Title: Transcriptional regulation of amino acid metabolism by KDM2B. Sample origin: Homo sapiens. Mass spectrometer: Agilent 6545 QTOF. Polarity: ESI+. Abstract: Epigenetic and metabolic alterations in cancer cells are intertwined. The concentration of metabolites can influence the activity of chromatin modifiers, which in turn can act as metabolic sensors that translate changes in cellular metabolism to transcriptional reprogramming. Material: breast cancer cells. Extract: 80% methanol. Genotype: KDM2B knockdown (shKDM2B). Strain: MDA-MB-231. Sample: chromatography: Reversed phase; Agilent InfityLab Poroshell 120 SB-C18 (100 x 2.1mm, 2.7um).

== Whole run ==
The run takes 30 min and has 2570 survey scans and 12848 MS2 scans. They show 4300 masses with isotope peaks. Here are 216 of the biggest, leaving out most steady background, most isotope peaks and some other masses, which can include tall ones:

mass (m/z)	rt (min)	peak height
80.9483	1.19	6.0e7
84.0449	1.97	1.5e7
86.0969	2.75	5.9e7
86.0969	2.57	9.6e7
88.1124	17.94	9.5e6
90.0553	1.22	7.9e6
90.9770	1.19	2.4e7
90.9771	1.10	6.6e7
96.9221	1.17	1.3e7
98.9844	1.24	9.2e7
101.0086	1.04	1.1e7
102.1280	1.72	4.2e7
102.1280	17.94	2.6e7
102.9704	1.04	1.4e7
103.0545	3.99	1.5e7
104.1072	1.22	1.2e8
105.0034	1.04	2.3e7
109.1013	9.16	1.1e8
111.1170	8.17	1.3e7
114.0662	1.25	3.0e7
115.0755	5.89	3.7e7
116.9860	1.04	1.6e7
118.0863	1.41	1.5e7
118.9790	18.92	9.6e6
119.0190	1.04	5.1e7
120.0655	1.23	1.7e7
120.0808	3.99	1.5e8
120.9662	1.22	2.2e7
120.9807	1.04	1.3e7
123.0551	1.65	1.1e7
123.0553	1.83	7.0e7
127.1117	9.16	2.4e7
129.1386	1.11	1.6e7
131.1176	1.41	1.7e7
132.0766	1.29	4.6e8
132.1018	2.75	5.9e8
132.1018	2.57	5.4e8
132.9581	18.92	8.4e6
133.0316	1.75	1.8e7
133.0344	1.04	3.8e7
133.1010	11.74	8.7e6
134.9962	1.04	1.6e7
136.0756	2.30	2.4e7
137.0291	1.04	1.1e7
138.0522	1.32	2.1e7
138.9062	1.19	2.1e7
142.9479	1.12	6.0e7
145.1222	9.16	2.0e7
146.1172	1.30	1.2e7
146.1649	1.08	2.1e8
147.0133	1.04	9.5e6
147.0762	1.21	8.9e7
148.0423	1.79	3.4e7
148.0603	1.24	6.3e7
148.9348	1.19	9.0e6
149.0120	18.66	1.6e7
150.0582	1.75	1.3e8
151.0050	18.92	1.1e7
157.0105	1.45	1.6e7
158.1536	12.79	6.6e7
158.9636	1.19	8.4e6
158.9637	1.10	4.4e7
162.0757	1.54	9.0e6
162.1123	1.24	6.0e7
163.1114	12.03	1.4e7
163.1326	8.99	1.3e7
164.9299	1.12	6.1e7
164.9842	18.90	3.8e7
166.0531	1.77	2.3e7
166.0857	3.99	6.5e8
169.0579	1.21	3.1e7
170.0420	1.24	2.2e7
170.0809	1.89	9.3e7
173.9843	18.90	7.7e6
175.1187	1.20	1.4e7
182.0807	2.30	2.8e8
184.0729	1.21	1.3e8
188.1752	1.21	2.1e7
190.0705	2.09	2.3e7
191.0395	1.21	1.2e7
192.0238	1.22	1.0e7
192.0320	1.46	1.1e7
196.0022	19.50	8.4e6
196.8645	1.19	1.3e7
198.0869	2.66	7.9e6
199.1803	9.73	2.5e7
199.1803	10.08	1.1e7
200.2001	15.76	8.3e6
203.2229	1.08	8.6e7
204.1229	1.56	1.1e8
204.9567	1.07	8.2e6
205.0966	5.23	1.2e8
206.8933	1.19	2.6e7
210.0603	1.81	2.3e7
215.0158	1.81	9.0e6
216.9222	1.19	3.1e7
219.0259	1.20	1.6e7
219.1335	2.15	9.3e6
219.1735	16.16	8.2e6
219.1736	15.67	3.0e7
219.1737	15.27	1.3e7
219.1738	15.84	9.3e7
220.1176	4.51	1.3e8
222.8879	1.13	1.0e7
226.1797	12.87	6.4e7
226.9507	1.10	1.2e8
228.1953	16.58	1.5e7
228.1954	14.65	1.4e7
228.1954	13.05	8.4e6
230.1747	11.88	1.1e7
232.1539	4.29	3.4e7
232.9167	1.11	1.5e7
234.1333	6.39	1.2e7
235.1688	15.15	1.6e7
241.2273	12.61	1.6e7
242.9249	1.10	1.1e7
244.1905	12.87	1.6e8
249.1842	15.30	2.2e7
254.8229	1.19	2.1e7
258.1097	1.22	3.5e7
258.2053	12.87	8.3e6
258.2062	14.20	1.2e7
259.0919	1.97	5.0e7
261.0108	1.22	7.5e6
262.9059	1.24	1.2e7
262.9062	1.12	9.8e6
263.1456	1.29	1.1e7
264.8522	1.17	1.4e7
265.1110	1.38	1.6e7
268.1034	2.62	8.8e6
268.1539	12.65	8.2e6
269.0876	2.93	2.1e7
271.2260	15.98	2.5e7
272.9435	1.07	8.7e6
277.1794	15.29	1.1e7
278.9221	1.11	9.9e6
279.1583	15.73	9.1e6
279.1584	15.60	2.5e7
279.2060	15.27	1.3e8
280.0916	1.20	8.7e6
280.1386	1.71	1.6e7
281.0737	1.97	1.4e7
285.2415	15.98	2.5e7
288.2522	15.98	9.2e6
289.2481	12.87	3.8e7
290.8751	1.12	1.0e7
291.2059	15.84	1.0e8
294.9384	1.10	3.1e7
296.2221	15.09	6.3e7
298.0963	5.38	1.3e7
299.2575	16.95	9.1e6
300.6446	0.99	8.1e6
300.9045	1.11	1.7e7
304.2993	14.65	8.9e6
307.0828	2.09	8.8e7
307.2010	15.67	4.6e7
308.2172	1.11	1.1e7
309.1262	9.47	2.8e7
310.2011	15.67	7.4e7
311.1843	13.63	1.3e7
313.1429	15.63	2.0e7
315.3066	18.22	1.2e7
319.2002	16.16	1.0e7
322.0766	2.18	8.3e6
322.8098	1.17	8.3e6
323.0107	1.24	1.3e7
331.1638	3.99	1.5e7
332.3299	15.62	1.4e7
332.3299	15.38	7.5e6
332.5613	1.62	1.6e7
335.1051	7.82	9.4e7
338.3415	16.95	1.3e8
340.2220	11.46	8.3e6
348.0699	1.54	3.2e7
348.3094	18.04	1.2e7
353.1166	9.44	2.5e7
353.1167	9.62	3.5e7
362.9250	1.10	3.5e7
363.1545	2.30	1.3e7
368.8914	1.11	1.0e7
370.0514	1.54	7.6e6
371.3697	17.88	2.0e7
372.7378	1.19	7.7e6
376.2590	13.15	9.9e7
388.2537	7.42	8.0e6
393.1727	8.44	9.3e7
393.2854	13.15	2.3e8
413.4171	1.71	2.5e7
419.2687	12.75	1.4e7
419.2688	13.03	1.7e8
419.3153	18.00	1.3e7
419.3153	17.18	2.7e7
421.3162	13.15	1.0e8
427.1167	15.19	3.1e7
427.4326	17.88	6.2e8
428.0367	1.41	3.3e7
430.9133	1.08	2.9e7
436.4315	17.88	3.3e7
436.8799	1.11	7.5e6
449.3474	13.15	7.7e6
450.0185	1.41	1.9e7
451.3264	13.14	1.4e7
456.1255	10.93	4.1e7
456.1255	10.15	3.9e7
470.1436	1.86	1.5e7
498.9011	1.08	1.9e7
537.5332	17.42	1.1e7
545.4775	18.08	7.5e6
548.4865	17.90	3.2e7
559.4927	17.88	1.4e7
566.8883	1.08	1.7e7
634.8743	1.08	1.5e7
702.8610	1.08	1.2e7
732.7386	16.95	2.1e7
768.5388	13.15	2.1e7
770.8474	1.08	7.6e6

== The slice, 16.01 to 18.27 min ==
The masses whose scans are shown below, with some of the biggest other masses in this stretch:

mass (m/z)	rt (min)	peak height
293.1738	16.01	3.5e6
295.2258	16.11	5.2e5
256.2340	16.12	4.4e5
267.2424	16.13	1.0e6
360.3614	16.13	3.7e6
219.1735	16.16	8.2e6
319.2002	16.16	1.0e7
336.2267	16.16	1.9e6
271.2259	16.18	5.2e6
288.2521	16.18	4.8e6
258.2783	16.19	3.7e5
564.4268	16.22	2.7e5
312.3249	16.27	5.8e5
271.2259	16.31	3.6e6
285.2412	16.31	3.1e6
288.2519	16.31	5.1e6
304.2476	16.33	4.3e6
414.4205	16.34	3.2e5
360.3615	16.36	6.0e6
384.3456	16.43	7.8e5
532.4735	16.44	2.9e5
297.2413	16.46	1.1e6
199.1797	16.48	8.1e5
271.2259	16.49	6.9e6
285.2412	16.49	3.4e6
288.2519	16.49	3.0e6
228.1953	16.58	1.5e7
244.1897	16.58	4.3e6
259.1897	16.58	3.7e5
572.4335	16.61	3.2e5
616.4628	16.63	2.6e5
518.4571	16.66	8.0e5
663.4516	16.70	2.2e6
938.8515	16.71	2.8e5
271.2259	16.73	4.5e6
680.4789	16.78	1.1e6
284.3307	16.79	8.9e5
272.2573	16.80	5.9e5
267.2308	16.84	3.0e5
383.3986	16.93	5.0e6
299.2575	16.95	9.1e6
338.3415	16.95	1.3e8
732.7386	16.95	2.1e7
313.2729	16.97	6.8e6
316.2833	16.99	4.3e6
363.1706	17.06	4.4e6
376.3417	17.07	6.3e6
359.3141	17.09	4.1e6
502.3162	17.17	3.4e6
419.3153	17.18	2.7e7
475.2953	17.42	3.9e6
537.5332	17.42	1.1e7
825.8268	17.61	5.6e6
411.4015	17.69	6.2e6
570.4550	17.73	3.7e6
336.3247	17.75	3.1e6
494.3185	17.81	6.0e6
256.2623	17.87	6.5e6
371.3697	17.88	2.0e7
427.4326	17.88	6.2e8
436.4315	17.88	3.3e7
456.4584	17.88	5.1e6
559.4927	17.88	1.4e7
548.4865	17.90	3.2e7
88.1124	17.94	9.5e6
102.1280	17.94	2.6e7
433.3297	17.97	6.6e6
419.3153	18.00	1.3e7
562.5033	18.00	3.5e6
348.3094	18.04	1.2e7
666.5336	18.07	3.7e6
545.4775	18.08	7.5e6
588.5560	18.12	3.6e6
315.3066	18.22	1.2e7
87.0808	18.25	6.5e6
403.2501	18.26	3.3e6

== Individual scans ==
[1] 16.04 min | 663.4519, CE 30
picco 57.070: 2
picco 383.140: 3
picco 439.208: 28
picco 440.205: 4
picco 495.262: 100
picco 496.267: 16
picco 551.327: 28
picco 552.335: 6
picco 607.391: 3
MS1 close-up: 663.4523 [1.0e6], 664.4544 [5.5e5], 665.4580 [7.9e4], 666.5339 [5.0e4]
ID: Tentative composition C42H64O4P+. This spectrum alone may not be enough to confirm it.

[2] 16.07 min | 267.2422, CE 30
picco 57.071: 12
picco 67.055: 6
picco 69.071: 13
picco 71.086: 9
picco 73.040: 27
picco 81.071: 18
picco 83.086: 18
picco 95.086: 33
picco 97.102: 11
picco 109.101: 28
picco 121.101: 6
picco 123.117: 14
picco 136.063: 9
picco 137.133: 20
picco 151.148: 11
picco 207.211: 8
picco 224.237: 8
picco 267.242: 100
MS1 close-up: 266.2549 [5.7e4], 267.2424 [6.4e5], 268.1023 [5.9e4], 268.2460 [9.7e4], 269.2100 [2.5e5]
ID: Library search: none. Tentative formulas, best first: C16H31N2O+ 0.71. Assuming C16H31N2O+: assigned product ions: 207.211 C15H27+, 151.148 C11H19+, 137.133 C10H17+, 123.117 C9H15+, 121.101 C9H13+, 109.101 C8H13+, 97.102 C7H13+, 95.086 C7H11+, 83.086 C6H11+, 81.071 C6H9+, 73.040 C2H5N2O+, 71.086 C5H11+, 69.071 C5H9+, 67.055 C5H7+, 57.071 C4H9+. Neutral losses: HNCO to 224.237.

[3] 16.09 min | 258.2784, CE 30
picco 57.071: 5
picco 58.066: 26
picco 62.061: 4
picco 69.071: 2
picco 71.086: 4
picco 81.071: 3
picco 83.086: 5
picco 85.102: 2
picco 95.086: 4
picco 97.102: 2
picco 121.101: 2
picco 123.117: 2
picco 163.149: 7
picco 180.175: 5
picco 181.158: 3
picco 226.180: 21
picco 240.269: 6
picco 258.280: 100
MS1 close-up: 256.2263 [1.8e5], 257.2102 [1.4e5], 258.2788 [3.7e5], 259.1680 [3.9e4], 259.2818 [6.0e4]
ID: Ion formula C16H36NO+; adduct and structure open. Estimated probability 0.93.
Peaks:
  57.071 C4H9+
  58.066 C3H8N+
  62.061 C2H8NO+ (loss of C14H28)
  69.071 C5H9+
  71.086 C5H11+ (loss of C11H25NO)
  81.071 C6H9+
  83.086 C6H11+
  85.102 C6H13+ (loss of C10H23NO)
  95.086 C7H11+
  97.102 C7H13+
  123.117 C9H15+
  240.269 C16H34N+ (loss of H2O)
  258.280 C16H36NO+ precursor

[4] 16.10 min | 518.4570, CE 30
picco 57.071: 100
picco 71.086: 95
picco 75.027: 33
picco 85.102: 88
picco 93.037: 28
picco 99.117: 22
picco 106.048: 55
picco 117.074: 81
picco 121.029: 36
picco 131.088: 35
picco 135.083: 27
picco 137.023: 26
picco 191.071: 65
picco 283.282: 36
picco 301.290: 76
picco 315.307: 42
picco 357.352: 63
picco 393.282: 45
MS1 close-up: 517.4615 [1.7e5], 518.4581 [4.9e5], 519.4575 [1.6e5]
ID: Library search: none. No formula scored well. Fragments with one fitting formula: 99.117 C7H15+, 85.102 C6H13+.

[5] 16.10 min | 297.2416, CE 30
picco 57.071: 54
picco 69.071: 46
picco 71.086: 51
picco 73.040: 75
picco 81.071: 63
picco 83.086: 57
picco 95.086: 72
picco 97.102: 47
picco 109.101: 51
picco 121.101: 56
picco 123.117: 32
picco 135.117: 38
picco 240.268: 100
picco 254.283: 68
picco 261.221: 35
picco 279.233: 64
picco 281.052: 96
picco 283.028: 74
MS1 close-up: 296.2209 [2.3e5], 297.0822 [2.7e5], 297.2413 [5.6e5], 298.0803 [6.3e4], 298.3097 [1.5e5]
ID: Ion formula C18H33O3+; adduct and structure open. Estimated probability 1.00.
Peaks:
  57.071 C4H9+
  69.071 C5H9+
  71.086 C5H11+
  81.071 C6H9+
  83.086 C6H11+
  95.086 C7H11+
  97.102 C7H13+
  109.101 C8H13+ (loss of C10H20O3)
  121.101 C9H13+ (loss of C9H20O3)
  123.117 C9H15+ (loss of C9H18O3)
  135.117 C10H15+ (loss of C8H18O3)
  261.221 C18H29O+ (loss of 2 H2O)
  279.233 C18H31O2+ (loss of H2O)

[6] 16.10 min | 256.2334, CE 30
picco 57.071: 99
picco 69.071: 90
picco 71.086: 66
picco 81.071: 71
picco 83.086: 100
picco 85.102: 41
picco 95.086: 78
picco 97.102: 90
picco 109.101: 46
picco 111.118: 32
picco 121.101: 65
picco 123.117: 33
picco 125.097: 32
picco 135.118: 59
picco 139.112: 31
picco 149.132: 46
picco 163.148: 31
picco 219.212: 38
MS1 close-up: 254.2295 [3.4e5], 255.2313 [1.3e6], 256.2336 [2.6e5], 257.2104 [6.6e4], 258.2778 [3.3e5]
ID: Tentative composition C16H31O2+. The selected precursor is its M+1 isotope peak. Estimated probability 0.83.

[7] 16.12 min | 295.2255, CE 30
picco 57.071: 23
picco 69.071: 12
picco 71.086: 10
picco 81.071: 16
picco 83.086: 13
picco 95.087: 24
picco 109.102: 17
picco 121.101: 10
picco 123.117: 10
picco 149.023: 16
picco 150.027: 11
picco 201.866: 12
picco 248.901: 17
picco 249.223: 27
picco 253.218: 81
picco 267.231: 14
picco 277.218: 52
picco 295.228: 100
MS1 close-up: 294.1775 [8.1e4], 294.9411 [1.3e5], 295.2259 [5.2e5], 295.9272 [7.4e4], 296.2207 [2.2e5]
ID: Ion formula C18H31O3+; adduct and structure open. Estimated probability 0.98.
Peaks:
  57.071 C4H9+
  69.071 C5H9+
  71.086 C5H11+
  81.071 C6H9+
  83.086 C6H11+
  95.087 C7H11+
  109.102 C8H13+ (loss of C10H18O3)
  121.101 C9H13+ (loss of C9H18O3)
  123.117 C9H15+ (loss of C9H16O3)
  249.223 C17H29O+ (loss of CH2O2)
  253.218 C16H29O2+ (loss of C2H2O)
  277.218 C18H29O2+ (loss of H2O)
  295.228 C18H31O3+ precursor

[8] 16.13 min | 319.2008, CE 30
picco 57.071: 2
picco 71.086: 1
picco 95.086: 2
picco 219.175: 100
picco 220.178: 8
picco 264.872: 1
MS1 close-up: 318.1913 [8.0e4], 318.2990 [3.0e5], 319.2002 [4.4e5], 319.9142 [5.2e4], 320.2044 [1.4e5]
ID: C18H27N2O3+ fits the precursor's mass; [M+H]+ of C18H26N2O3. Structure not assigned.
Peaks:
  219.175 C15H23O+ (loss of C3H4N2O2)

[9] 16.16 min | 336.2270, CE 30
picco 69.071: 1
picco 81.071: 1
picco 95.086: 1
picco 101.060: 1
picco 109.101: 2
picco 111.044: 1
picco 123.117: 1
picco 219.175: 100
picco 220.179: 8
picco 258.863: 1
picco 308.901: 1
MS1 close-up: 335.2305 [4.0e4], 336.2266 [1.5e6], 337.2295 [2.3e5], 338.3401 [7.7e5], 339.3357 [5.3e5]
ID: Elutes with scan 8, and the two masses fit one molecule, C18H26N2O3, as [M+H]+ there and [M+NH4]+ here. So this ion is probably C18H30N3O3+.
Peaks:
  219.175 C15H23O+ (loss of C3H7N3O2)

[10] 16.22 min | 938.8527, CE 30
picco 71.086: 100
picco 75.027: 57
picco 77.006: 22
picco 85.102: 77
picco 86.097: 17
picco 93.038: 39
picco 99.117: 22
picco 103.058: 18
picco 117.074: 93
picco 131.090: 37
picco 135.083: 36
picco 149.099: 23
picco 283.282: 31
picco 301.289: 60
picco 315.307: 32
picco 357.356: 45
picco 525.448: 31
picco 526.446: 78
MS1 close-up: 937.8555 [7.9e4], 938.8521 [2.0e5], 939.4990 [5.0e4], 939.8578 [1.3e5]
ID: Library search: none. No formula scored well. Fragments with one fitting formula: 99.117 C7H15+, 86.097 C5H12N+, 85.102 C6H13+, 71.086 C5H11+.

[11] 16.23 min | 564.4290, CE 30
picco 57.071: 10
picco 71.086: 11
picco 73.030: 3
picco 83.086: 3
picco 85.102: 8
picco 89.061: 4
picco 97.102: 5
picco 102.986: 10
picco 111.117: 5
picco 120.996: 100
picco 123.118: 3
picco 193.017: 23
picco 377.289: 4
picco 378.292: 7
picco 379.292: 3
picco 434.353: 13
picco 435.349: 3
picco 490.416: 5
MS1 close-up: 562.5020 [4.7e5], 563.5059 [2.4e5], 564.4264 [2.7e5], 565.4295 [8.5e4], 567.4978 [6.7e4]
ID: C30H62NO6S+; most likely C30H58O6S as [M+NH4]+. No structure assigned. Estimated probability 0.93.
Peaks:
  57.071 C4H9+
  71.086 C5H11+
  85.102 C6H13+
  97.102 C7H13+
  102.986 C3H3O2S+
  111.117 C8H15+
  120.996 C3H5O3S+
  193.017 C6H9O5S+
Candidates for C30H58O6S [M+NH4]+, with the chance of each:
  0.14 Propanoic acid, 3,3'-sulfonylbis-, didodecyl ester, CCCCCCCCCCCCOC(=O)CCS(=O)(=O)CCC(=O)OCCCCCCCCCCCC
  0.03 CCCCCCCCCCC(C)OC(=O)CCS(=O)(=O)CCC(=O)OC(C)CCCCCCCCCC (in silico)
  0.83 other

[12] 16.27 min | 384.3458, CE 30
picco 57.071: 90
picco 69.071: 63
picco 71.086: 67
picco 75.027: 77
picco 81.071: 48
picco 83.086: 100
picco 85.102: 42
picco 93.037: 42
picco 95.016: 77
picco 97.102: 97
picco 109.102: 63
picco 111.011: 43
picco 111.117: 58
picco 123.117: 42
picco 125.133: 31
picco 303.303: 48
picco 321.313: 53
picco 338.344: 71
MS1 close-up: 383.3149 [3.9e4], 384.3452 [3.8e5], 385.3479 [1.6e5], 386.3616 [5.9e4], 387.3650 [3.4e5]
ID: C23H46NO3+; most likely C23H45NO3 as [M+H]+. No structure assigned. Estimated probability 0.85.
Peaks:
  57.071 C4H9+
  69.071 C5H9+
  71.086 C5H11+
  81.071 C6H9+
  83.086 C6H11+
  85.102 C6H13+
  97.102 C7H13+
  109.102 C8H13+
  111.117 C8H15+
  123.117 C9H15+
  125.133 C9H17+
  338.344 C22H44NO+ (loss of CH2O2)

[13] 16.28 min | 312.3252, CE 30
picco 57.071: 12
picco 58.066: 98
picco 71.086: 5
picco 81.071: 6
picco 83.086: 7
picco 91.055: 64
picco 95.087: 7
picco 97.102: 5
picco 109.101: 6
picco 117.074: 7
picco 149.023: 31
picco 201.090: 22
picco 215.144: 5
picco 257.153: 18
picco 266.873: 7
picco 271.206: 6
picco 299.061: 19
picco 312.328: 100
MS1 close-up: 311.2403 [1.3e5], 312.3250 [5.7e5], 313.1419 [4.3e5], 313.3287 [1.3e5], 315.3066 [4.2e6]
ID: Tentative composition C20H42NO+. This spectrum alone may not be enough to confirm it.

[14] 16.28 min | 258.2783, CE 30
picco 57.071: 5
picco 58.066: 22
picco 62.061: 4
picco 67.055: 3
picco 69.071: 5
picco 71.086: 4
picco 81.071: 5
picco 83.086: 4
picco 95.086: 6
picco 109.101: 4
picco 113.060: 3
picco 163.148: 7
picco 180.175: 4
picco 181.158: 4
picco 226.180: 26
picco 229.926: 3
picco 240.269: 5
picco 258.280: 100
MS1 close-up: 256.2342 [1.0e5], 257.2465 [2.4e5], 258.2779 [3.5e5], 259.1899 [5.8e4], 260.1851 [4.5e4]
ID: Ion formula C16H36NO+; adduct and structure open. Estimated probability 0.93.
Peaks:
  57.071 C4H9+
  58.066 C3H8N+
  62.061 C2H8NO+ (loss of C14H28)
  67.055 C5H7+
  69.071 C5H9+
  71.086 C5H11+ (loss of C11H25NO)
  81.071 C6H9+
  83.086 C6H11+
  95.086 C7H11+
  109.101 C8H13+
  240.269 C16H34N+ (loss of H2O)
  258.280 C16H36NO+ precursor

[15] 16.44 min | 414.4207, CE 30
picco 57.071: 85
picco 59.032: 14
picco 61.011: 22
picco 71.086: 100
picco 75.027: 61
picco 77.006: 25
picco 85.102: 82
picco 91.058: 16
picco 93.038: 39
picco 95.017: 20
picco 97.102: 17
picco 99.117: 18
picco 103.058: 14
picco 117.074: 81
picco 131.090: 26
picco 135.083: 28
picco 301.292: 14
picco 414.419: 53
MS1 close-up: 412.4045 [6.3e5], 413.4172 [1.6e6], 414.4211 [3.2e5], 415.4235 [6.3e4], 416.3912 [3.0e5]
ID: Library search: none. No formula scored well. Fragments with one fitting formula: 99.117 C7H15+, 97.102 C7H13+, 85.102 C6H13+, 71.086 C5H11+.

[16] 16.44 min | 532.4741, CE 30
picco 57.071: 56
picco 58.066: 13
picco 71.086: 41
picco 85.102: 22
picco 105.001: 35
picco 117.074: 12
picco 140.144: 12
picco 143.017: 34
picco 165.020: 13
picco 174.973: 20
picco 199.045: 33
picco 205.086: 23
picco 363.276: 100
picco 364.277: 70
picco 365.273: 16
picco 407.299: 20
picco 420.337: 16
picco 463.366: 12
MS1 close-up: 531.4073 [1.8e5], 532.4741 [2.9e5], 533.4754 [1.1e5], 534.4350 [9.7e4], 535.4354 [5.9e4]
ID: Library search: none. No formula scored well. Fragments with one fitting formula: 140.144 C9H18N+, 85.102 C6H13+, 71.086 C5H11+.

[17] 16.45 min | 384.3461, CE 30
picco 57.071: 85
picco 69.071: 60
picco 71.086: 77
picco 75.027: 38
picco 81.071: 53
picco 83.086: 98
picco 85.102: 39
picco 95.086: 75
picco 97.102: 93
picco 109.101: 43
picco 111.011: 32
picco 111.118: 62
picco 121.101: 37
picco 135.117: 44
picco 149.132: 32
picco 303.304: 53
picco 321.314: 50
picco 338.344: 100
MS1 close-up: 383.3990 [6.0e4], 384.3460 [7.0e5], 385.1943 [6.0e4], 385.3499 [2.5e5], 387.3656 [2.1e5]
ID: C23H46NO3+; most likely C23H45NO3 as [M+H]+. No structure assigned. Estimated probability 0.95.
Peaks:
  57.071 C4H9+
  69.071 C5H9+
  71.086 C5H11+
  81.071 C6H9+
  83.086 C6H11+
  85.102 C6H13+
  95.086 C7H11+
  97.102 C7H13+
  109.101 C8H13+
  111.118 C8H15+
  121.101 C9H13+
  135.117 C10H15+
  338.344 C22H44NO+ (loss of CH2O2)
Candidates for C23H45NO3 [M+H]+, with the chance of each:
  0.13 23-amino-23-oxotricosanoic acid, NC(=O)CCCCCCCCCCCCCCCCCCCCCC(=O)O
  0.87 other

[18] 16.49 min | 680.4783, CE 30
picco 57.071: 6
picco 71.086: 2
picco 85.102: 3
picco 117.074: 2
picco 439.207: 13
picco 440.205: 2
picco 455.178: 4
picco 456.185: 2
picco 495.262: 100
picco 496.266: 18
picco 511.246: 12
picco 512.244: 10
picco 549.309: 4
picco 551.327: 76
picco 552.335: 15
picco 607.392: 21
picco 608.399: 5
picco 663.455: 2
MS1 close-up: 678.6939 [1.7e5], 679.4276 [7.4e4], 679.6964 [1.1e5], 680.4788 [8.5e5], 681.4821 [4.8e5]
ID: Tentative composition C42H67NO4P+. This scan alone may not settle the call.

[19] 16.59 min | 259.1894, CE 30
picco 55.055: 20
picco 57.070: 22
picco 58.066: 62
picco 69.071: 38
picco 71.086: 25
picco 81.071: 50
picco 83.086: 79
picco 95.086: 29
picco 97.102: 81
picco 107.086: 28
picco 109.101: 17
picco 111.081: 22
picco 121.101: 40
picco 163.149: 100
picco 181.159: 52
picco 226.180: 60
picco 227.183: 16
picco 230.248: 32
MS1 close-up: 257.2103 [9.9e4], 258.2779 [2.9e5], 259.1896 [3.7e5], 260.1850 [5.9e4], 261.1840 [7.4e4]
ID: C14H27O4+; most likely C14H26O4 as [M+H]+. No structure assigned. Estimated probability 0.97.
Peaks:
  55.055 C4H7+
  57.070 C4H9+
  69.071 C5H9+ (loss of C9H18O4)
  71.086 C5H11+ (loss of C9H16O4)
  81.071 C6H9+ (loss of C8H18O4)
  83.086 C6H11+ (loss of C8H16O4)
  95.086 C7H11+ (loss of C7H16O4)
  97.102 C7H13+ (loss of C7H14O4)
  107.086 C8H11+
  109.101 C8H13+ (loss of C6H14O4)
  111.081 C7H11O+ (loss of C7H16O3)
  121.101 C9H13+
  163.149 C12H19+
  181.159 C12H21O+ (loss of C2H6O3)

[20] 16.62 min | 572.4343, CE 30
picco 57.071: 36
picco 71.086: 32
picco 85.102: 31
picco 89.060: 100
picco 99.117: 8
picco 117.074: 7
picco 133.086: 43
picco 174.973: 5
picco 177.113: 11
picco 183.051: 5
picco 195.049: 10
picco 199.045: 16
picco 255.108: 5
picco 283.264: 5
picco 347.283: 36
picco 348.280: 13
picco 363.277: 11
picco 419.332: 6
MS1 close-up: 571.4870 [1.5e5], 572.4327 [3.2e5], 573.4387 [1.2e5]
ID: C28H62NO10+; most likely C28H58O10 as [M+NH4]+. No structure assigned. Estimated probability 0.93. Class: Organooxygen compounds.
Peaks:
  57.071 C4H9+
  71.086 C5H11+
  85.102 C6H13+
  89.060 C4H9O2+
  99.117 C7H15+
  133.086 C6H13O3+
  177.113 C8H17O4+
  183.051 C5H11O7+
  199.045 C5H11O8+
  255.108 C9H19O8+
  283.264 C18H35O2+
Candidates for C28H58O10 [M+NH4]+, with the chance of each:
  0.53 CCCCCCCCCCOCCOCCOCCOCCOCCOCCOCCOCCOCCO
  0.04 CC(C)CCCCCCCOCCOCCOCCOCCOCCOCCOCCOCCOCCO
  0.43 other

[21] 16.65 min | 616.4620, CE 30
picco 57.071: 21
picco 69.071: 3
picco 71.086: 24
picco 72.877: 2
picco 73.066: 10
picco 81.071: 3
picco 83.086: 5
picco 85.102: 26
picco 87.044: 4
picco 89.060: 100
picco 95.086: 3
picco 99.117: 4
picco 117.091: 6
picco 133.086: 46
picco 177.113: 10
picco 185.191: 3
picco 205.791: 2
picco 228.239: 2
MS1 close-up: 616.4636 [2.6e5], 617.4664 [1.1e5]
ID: C30H66NO11+; most likely C30H62O11 as [M+NH4]+. No structure assigned. Estimated probability 0.98. Class: Organooxygen compounds.
Peaks:
  57.071 C4H9+
  71.086 C5H11+
  73.066 C4H9O+
  83.086 C6H11+
  85.102 C6H13+
  89.060 C4H9O2+
  117.091 C6H13O2+
  133.086 C6H13O3+
  177.113 C8H17O4+
Candidates for C30H62O11 [M+NH4]+, with the chance of each:
  0.46 CCCCCCCCCCOCCOCCOCCOCCOCCOCCOCCOCCOCCOCCO
  0.54 other

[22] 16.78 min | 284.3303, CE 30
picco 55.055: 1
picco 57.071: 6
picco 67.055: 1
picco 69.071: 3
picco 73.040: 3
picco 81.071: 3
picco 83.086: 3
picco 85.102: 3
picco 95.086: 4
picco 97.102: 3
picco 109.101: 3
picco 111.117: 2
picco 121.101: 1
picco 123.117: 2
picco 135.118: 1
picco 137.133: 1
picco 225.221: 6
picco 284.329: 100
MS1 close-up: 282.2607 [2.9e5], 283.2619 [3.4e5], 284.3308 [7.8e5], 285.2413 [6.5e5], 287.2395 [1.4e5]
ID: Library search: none. No formula scored well. Fragments with one fitting formula: 85.102 C6H13+, 83.086 C6H11+, 81.071 C6H9+, 73.040 C2H5N2O+, 69.071 C5H9+.

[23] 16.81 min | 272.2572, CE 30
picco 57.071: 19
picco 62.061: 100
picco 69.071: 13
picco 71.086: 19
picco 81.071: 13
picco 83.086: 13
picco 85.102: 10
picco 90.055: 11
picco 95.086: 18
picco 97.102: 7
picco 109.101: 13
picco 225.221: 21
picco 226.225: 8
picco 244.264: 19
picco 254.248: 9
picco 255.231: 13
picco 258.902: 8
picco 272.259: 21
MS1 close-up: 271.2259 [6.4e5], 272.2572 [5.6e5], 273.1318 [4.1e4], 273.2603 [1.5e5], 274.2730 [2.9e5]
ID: NAE 14:0, C16H33NO2, [M+H]+; N-acylethanolamine by its class-specific fragments.
Peaks:
  57.071 C4H9+
  62.061 C2H8NO+
  69.071 C5H9+
  71.086 C5H11+
  81.071 C6H9+
  83.086 C6H11+ (loss of C10H23NO2)
  85.102 C6H13+ (loss of C10H21NO2)
  90.055 C3H8NO2+ (loss of C13H26)
  95.086 C7H11+
  97.102 C7H13+ (loss of C9H21NO2)
  109.101 C8H13+
  225.221 C15H29O+ (loss of CH5NO)
  244.264 C15H34NO+ (loss of CO)
  254.248 C16H32NO+ (loss of H2O)
  272.259 C16H34NO2+ precursor

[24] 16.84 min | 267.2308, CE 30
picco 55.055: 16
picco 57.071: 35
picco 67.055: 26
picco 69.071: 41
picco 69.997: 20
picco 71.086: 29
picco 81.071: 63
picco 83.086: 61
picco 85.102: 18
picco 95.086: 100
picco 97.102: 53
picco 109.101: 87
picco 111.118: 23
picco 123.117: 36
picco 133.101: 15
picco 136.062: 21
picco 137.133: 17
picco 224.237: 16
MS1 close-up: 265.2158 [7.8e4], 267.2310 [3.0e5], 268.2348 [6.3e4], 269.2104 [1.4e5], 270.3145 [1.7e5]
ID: Ion formula C17H31O2+; adduct and structure open. Estimated probability 0.98.
Peaks:
  55.055 C4H7+
  57.071 C4H9+
  67.055 C5H7+
  69.071 C5H9+ (loss of C12H22O2)
  71.086 C5H11+ (loss of C12H20O2)
  81.071 C6H9+ (loss of C11H22O2)
  83.086 C6H11+ (loss of C11H20O2)
  85.102 C6H13+ (loss of C11H18O2)
  95.086 C7H11+ (loss of C10H20O2)
  97.102 C7H13+ (loss of C10H18O2)
  109.101 C8H13+ (loss of C9H18O2)
  111.118 C8H15+ (loss of C9H16O2)
  123.117 C9H15+ (loss of C8H16O2)
  133.101 C10H13+
  137.133 C10H17+ (loss of C7H14O2)

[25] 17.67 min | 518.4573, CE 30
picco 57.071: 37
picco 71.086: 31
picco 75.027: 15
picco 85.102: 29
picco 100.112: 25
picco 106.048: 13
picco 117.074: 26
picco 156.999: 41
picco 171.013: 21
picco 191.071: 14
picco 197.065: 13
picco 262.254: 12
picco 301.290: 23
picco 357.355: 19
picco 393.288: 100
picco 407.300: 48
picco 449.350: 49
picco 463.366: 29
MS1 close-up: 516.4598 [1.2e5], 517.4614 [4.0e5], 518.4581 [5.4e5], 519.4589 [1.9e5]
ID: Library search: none. No formula scored well. Fragments with one fitting formula: 100.112 C6H14N+, 85.102 C6H13+, 71.086 C5H11+.

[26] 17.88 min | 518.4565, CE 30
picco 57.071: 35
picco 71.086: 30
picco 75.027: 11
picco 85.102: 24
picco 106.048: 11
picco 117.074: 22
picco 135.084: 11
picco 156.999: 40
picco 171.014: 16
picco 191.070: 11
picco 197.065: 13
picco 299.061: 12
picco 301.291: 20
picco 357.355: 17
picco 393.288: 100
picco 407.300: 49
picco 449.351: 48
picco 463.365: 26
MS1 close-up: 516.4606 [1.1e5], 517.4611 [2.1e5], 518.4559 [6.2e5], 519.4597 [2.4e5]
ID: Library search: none. No formula scored well. Fragments with one fitting formula: 85.102 C6H13+, 71.086 C5H11+.

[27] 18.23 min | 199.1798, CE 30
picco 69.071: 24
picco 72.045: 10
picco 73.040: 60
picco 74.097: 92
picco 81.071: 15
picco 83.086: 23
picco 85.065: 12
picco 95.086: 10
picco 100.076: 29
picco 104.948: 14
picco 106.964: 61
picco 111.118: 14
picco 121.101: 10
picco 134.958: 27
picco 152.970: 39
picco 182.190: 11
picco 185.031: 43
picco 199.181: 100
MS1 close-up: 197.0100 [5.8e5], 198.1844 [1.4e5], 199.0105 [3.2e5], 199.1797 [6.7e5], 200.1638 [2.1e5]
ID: C11H23N2O+; most likely C11H22N2O as [M+H]+. No structure assigned. Estimated probability 0.87.
Peaks:
  69.071 C5H9+ (loss of C6H14N2O)
  72.045 C3H6NO+ (loss of C8H17N)
  73.040 C2H5N2O+ (loss of C9H18)
  74.097 C4H12N+ (loss of C7H11NO)
  81.071 C6H9+ (loss of C5H14N2O)
  83.086 C6H11+ (loss of C5H12N2O)
  85.065 C5H9O+ (loss of C6H14N2)
  95.086 C7H11+ (loss of C4H12N2O)
  100.076 C5H10NO+ (loss of C6H13N)
  111.118 C8H15+ (loss of C3H8N2O)
  121.101 C9H13+
  199.181 C11H23N2O+ precursor
Candidates for C11H22N2O [M+H]+, with the chance of each:
  0.10 3-cyclohexyl-1,1-diethylurea, CCN(CC)C(=O)NC1CCCCC1
  0.90 other

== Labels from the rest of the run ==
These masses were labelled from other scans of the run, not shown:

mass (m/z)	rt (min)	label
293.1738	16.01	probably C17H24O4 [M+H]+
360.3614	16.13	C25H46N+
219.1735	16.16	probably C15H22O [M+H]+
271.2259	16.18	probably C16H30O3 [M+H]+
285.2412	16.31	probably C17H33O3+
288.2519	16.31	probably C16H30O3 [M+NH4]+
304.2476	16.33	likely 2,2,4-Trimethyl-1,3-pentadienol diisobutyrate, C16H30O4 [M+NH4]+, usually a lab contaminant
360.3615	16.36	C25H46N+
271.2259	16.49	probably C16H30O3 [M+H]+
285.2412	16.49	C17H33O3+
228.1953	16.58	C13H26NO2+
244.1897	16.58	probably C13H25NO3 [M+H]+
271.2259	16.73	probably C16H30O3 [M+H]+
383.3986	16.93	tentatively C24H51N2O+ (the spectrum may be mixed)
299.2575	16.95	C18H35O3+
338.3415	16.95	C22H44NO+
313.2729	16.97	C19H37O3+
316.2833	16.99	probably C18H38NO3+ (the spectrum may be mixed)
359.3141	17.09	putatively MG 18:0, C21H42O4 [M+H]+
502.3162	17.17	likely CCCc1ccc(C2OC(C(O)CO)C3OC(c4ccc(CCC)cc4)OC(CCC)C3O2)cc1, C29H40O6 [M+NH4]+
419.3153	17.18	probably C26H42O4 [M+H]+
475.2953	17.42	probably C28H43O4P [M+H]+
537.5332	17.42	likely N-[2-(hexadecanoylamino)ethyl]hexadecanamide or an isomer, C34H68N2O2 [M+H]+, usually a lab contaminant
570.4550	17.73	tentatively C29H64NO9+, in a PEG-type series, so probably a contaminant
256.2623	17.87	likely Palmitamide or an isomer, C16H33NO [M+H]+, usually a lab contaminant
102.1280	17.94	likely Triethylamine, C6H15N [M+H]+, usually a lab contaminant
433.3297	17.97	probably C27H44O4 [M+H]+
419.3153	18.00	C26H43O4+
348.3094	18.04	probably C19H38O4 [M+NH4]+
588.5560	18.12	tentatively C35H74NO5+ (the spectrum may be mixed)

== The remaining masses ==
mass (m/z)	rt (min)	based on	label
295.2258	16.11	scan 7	C18H31O3+
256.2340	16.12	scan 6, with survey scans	probably an isotope peak of 255.2313
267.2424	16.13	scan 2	not assigned
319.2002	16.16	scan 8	probably C18H26N2O3 [M+H]+
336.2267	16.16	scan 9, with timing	probably [M+NH4]+ of the molecule that gives 319.2002 (C18H26N2O3)
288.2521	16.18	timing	probably [M+NH4]+ of the molecule that gives 271.2259 (C16H30O3)
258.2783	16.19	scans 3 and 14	C16H36NO+
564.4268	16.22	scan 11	probably C30H58O6S [M+NH4]+
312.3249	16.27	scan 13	tentatively C20H42NO+
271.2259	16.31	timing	probably [M+H]+ of the molecule that gives 288.2519 (C16H30O3)
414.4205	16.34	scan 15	not assigned
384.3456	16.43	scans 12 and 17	probably C23H45NO3 [M+H]+
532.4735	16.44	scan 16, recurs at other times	not assigned (perhaps background, or a peak's tail)
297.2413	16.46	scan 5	C18H33O3+
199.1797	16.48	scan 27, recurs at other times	probably C11H22N2O [M+H]+ (perhaps background, or a peak's tail)
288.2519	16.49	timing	probably [M+NH4]+ of the molecule that gives 271.2259 (C16H30O3)
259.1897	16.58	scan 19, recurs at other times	probably C14H26O4 [M+H]+ (perhaps background, or a peak's tail)
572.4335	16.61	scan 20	probably C28H58O10 [M+NH4]+
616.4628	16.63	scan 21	probably C30H62O11 [M+NH4]+
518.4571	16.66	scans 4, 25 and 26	not assigned
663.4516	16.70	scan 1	tentatively C42H64O4P+
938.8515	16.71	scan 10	not assigned
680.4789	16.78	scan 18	tentatively C42H67NO4P+
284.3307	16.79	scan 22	not assigned
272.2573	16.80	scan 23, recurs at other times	NAE 14:0, C16H33NO2 [M+H]+ (perhaps background, or a peak's tail)
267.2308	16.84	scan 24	C17H31O2+
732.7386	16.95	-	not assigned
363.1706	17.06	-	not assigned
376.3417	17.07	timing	probably [M+NH4]+ of the molecule that gives 359.3141 (putatively MG 18:0)
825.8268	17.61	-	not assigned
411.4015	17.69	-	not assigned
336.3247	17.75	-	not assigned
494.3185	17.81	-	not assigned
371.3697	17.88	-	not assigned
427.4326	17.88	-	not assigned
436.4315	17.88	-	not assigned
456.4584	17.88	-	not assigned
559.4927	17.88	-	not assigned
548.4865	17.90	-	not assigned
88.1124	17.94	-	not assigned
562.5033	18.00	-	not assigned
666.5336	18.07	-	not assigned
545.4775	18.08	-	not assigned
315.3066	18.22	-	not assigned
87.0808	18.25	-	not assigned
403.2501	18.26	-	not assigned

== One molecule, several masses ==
- At 16.16 min, 2 masses probably come from one molecule, C18H26N2O3: 319.2002 [M+H]+ and 336.2267 [M+NH4]+.
- At 16.18 min, 2 masses probably come from one molecule, C16H30O3: 271.2259 [M+H]+ and 288.2521 [M+NH4]+.
- At 16.31 min, 2 masses probably come from one molecule, C16H30O3: 288.2519 [M+NH4]+ and 271.2259 [M+H]+.
- At 16.49 min, 2 masses probably come from one molecule, C16H30O3: 271.2259 [M+H]+ and 288.2519 [M+NH4]+.
- At 17.09 min, 2 masses probably come from one molecule, putatively MG 18:0 (C21H42O4): 359.3141 [M+H]+ and 376.3417 [M+NH4]+.